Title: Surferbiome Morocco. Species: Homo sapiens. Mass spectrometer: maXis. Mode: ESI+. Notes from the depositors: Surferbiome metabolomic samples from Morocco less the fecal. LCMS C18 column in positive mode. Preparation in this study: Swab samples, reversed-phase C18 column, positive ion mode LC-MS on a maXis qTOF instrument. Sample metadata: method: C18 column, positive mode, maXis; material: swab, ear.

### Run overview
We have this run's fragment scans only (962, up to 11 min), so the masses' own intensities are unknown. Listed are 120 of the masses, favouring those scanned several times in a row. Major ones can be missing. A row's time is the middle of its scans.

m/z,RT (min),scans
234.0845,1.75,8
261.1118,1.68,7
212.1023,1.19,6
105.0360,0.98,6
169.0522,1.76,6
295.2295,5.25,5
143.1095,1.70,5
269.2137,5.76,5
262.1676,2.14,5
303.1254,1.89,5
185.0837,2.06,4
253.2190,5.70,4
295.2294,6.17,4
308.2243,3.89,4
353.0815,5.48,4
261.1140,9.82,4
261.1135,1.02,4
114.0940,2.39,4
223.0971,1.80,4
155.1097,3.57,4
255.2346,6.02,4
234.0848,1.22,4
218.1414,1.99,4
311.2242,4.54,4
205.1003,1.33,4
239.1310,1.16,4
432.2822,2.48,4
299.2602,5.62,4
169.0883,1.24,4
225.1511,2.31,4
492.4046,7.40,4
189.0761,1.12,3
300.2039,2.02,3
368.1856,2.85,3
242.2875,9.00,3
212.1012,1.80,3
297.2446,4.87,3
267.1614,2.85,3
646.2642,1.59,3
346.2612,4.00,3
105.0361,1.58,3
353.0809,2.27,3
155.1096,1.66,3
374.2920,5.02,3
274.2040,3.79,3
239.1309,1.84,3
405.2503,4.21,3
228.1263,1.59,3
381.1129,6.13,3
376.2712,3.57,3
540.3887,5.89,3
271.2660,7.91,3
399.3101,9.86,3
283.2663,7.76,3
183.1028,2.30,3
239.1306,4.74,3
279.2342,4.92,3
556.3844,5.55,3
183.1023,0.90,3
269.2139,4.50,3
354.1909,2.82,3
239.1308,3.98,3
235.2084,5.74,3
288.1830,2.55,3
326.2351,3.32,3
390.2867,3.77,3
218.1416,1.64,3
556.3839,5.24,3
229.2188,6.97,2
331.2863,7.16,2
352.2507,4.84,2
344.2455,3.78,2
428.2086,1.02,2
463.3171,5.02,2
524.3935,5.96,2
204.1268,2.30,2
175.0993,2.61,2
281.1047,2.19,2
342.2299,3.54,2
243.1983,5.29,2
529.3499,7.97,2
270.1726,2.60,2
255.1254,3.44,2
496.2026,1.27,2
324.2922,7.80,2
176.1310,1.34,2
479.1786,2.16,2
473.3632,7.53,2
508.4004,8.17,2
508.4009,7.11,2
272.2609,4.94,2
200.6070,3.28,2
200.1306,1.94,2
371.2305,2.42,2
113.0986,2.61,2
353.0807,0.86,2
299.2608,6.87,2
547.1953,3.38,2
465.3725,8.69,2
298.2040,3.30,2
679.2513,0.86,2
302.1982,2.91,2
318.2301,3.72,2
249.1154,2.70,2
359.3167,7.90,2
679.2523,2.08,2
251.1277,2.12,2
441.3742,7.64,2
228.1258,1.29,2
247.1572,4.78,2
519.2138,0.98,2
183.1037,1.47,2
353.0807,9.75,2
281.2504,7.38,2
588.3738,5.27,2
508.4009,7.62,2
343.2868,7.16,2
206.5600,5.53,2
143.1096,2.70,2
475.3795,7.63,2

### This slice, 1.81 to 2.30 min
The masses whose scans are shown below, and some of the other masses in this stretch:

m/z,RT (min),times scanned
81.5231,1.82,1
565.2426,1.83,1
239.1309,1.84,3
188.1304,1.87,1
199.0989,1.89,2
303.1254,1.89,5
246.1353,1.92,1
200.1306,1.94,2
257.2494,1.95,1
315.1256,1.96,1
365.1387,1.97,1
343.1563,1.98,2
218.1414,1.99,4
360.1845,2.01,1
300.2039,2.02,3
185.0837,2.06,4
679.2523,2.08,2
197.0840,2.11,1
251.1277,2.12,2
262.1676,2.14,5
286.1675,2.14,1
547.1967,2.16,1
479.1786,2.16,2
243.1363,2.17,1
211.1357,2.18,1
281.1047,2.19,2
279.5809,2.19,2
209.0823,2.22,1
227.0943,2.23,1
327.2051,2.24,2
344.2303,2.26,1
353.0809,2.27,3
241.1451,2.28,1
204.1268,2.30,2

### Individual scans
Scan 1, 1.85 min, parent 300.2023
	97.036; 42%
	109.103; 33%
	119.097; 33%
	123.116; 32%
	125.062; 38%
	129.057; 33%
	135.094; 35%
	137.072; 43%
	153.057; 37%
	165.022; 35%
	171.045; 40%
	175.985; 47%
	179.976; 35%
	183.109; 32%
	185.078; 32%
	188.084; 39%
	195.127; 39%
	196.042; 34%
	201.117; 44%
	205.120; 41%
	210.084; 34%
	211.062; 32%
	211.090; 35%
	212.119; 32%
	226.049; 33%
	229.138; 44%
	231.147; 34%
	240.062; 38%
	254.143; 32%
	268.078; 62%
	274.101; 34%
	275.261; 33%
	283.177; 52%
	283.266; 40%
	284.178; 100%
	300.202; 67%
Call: Tentative composition C12H30NO7+. The call may need more than this one scan. Much of the strong signal is not assigned to this ion.

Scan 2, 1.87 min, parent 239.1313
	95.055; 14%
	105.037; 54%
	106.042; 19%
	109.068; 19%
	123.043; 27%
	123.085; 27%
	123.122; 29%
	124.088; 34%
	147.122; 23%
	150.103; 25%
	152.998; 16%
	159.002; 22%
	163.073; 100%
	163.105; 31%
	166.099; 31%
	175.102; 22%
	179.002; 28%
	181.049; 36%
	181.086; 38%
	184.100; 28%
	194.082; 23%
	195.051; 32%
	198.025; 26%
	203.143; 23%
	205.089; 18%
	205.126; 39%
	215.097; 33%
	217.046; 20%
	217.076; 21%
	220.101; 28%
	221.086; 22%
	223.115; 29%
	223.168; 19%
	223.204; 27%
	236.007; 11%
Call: Tentative composition C13H19O4+. A better scan would help confirm this. Much of the strong signal is not assigned to this ion.

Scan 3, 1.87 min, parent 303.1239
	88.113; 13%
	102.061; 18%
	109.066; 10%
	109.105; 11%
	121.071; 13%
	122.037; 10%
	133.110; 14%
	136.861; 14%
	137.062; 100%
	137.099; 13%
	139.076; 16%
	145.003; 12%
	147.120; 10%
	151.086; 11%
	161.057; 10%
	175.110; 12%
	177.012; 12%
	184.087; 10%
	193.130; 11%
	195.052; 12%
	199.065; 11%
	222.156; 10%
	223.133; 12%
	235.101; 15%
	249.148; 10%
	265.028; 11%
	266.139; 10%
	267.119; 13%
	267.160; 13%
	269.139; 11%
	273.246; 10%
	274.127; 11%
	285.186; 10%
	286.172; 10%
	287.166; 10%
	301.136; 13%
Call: The ion is C17H19O5+. A better scan would help confirm this. Much of the strong signal is not assigned to this ion.

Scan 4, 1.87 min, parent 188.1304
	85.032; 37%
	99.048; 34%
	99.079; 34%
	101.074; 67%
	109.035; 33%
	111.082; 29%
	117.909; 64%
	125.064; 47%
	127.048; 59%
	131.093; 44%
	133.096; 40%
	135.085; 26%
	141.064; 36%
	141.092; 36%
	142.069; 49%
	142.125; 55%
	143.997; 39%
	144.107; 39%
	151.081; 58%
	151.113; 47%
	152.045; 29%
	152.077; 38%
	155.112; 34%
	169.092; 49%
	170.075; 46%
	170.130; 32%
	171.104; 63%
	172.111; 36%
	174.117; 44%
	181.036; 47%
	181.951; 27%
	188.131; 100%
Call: Tentative composition C9H18NO3+. Much of the strong signal is not assigned to this ion.

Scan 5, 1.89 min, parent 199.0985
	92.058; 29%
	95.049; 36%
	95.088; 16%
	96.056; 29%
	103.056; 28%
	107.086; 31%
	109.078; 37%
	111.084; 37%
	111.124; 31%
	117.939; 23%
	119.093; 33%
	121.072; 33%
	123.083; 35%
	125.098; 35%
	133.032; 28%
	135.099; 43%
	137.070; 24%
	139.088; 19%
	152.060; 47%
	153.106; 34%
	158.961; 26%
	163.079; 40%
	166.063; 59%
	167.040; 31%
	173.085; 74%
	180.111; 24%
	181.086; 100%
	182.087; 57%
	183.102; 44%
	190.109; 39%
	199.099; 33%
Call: Tentative composition C10H15O4+. Much of the strong signal is not assigned to this ion.

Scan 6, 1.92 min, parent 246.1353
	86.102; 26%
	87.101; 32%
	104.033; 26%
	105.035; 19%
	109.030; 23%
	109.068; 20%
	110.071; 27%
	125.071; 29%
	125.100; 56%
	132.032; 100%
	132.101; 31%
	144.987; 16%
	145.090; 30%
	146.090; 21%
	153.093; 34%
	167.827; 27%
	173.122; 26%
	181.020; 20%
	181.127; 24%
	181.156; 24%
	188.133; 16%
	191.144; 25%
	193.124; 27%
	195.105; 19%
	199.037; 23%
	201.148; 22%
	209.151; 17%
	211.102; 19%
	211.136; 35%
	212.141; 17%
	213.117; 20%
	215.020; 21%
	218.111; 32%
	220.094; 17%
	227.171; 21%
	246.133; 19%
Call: Tentative composition C11H20NO5+. A better scan would help confirm this. Much of the strong signal is not assigned to this ion.

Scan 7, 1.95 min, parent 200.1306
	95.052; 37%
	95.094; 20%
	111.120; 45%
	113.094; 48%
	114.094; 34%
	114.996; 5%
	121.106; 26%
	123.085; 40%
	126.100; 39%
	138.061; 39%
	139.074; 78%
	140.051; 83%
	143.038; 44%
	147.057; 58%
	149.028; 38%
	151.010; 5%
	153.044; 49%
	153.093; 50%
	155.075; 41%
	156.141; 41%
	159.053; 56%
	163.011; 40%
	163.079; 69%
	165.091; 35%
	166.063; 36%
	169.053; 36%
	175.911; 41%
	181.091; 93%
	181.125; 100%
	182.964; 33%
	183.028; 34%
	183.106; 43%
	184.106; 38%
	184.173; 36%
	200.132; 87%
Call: Mass differences fit CO2 to 156.141. Fragments with one fitting formula: 156.141 C9H18NO+. No confident formula. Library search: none.

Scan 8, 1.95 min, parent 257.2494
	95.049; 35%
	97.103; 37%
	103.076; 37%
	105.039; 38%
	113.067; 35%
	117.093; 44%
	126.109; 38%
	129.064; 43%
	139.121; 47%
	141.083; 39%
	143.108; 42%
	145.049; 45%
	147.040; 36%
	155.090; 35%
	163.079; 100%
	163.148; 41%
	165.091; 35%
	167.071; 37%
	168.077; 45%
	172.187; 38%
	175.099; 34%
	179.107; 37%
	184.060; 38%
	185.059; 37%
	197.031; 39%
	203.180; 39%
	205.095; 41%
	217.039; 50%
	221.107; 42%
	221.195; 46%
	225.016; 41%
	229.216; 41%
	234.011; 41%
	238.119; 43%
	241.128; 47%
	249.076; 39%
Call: Tentative composition C16H33O2+. Much of the strong signal is not assigned to this ion.

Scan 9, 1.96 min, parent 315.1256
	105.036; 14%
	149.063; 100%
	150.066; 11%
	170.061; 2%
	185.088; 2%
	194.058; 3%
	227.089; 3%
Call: Tentative composition C18H19O5+. A better scan would help confirm this. Much of the strong signal is not assigned to this ion.

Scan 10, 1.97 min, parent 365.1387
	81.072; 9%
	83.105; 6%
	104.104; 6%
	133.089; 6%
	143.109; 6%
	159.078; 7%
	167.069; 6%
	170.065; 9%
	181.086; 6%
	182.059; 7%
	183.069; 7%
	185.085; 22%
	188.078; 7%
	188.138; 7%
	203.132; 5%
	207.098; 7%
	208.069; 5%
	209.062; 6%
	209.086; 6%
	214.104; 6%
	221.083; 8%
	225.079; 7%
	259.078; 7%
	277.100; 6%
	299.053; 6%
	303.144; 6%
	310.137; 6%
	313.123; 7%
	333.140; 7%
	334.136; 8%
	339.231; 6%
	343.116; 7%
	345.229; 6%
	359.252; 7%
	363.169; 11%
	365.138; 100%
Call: The ion is C20H22NaO5+. This ion alone may not settle the call.

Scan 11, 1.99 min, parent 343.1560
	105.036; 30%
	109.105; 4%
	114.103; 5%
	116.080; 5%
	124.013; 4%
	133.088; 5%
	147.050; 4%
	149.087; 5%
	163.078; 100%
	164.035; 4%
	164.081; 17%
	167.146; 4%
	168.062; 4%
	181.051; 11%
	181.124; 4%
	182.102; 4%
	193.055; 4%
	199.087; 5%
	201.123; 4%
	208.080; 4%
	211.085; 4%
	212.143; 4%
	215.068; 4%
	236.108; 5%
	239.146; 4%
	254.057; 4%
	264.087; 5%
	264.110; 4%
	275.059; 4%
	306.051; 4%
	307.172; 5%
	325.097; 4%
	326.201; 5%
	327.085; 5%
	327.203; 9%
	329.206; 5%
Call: [M+H]+ of C20H22O5; best candidate, uncertain: Di(propylene glycol) dibenzoate, CC(COCC(C)OC(=O)c1ccccc1)OC(=O)c1ccccc1. Confidence 0.57. Class: Benzene and substituted derivatives.
Candidates for C20H22O5 [M+H]+, with the chance of each:
- 0.57 Di(propylene glycol) dibenzoate, CC(COCC(C)OC(=O)c1ccccc1)OC(=O)c1ccccc1
- 0.09 2-(2-benzoyloxypropoxy)propyl benzoate, CC(COC(=O)c1ccccc1)OCC(C)OC(=O)c1ccccc1
- 0.06 3-(3-benzoyloxypropoxy)propyl benzoate, O=C(OCCCOCCCOC(=O)c1ccccc1)c1ccccc1
- 0.28 something else
Peak assignments:
- 105.036: C7H5O+
- 163.078: C10H11O2+
- 181.051: C9H9O4+

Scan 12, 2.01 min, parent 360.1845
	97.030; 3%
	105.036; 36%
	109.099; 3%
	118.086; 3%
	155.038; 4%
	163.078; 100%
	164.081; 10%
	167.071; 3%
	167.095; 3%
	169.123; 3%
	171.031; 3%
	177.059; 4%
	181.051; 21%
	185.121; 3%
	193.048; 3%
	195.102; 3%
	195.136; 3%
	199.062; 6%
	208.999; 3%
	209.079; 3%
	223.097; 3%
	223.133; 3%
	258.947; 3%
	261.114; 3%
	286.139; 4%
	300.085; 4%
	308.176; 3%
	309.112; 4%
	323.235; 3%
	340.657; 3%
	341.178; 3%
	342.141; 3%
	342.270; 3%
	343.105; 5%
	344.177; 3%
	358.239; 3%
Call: Tentative composition C20H26NO5+. Confidence 0.58.
Peak assignments:
- 105.036: C7H5O+
- 163.078: C10H11O2+
- 181.051: C9H9O4+
- 199.062: C9H11O5+

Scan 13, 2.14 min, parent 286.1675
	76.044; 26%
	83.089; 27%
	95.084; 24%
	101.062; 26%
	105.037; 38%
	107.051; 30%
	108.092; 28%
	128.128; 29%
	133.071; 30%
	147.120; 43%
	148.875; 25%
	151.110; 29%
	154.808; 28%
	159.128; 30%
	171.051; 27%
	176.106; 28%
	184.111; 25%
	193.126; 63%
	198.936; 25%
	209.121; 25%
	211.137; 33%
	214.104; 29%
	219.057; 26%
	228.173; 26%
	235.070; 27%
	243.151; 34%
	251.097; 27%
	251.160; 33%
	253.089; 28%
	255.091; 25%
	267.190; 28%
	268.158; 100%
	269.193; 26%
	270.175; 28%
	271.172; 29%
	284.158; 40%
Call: Mass differences fit H2O to 268.158, C2H5NO2 to 211.137, C8H13NO5 to 83.089. No confident formula. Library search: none.

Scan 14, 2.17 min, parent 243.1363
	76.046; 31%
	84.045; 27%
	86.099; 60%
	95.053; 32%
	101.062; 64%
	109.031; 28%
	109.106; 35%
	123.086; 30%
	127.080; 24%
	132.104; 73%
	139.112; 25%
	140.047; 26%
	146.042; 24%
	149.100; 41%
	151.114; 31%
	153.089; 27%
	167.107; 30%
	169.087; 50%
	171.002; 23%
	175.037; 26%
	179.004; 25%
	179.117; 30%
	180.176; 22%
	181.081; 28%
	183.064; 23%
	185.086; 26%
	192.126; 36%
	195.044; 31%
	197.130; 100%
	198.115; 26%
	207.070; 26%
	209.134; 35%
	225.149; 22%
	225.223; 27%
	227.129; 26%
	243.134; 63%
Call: Tentative composition C11H19N2O4+. A better scan would help confirm this.

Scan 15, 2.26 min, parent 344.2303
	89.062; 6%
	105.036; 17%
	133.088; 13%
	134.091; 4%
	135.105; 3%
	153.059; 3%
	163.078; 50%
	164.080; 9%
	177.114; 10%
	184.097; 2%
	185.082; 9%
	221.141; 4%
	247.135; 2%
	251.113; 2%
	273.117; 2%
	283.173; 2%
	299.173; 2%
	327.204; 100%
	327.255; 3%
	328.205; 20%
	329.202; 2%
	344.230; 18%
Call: heptaethylene glycol, OCCOCCOCCOCCOCCOCCOCCO; C14H30O8, [M+NH4]+. No standard was run. Confidence 0.91. Class: Organooxygen compounds.
Candidates for C14H30O8 [M+NH4]+, with the chance of each:
- 0.91 heptaethylene glycol, OCCOCCOCCOCCOCCOCCOCCO
- 0.09 something else
Peak assignments:
- 89.062: C4H9O2+ from *CCOCCO
- 133.088: C6H13O3+ from *CCOCCOCCO
- 163.078: C10H11O2+
- 177.114: C8H17O4+ from *CCOCCOCCOCCO
- 185.082: C9H13O4+
- 327.204: C14H31O8+ loss of NH3
- 344.230: C14H34NO8+ precursor

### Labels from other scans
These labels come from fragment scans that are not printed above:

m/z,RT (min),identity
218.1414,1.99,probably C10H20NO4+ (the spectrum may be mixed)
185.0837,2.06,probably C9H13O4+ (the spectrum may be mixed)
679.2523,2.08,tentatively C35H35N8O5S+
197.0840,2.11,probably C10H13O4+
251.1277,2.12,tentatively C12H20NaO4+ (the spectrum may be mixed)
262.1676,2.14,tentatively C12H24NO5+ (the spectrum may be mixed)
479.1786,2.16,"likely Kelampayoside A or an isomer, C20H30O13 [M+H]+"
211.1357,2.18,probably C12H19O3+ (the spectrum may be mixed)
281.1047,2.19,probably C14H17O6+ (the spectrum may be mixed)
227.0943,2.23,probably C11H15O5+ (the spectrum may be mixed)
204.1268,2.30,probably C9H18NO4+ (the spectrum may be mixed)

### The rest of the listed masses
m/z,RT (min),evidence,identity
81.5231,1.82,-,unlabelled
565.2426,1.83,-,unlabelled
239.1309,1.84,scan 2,tentatively C13H19O4+ (the spectrum may be mixed)
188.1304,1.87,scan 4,tentatively C9H18NO3+ (the spectrum may be mixed)
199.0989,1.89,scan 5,tentatively C10H15O4+ (the spectrum may be mixed)
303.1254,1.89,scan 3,probably C17H19O5+ (the spectrum may be mixed)
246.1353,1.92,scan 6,tentatively C11H20NO5+ (the spectrum may be mixed)
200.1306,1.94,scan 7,unlabelled
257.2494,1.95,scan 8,tentatively C16H33O2+ (the spectrum may be mixed)
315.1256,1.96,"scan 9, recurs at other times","tentatively C18H19O5+ (the spectrum may be mixed) (perhaps background, or a peak's tail)"
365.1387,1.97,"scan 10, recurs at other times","probably C20H22NaO5+ (perhaps background, or a peak's tail)"
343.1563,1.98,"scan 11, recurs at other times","tentatively Di(propylene glycol) dibenzoate, C20H22O5 [M+H]+, usually a lab contaminant (perhaps background, or a peak's tail)"
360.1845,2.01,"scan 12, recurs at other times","tentatively C20H26NO5+ (perhaps background, or a peak's tail)"
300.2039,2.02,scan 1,tentatively C12H30NO7+ (the spectrum may be mixed)
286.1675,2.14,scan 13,unlabelled
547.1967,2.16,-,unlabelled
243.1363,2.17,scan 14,tentatively C11H19N2O4+
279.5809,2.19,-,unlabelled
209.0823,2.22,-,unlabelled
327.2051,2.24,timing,"probably [M+H]+ of the molecule that gives 344.2303 (heptaethylene glycol), usually a lab contaminant"
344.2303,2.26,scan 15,"heptaethylene glycol, C14H30O8 [M+NH4]+, usually a lab contaminant"
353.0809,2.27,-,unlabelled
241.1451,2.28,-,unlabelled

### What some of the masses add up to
- At 2.26 min, 2 masses probably come from one molecule, heptaethylene glycol (C14H30O8), usually a lab contaminant: 344.2303 [M+NH4]+ and 327.2051 [M+H]+.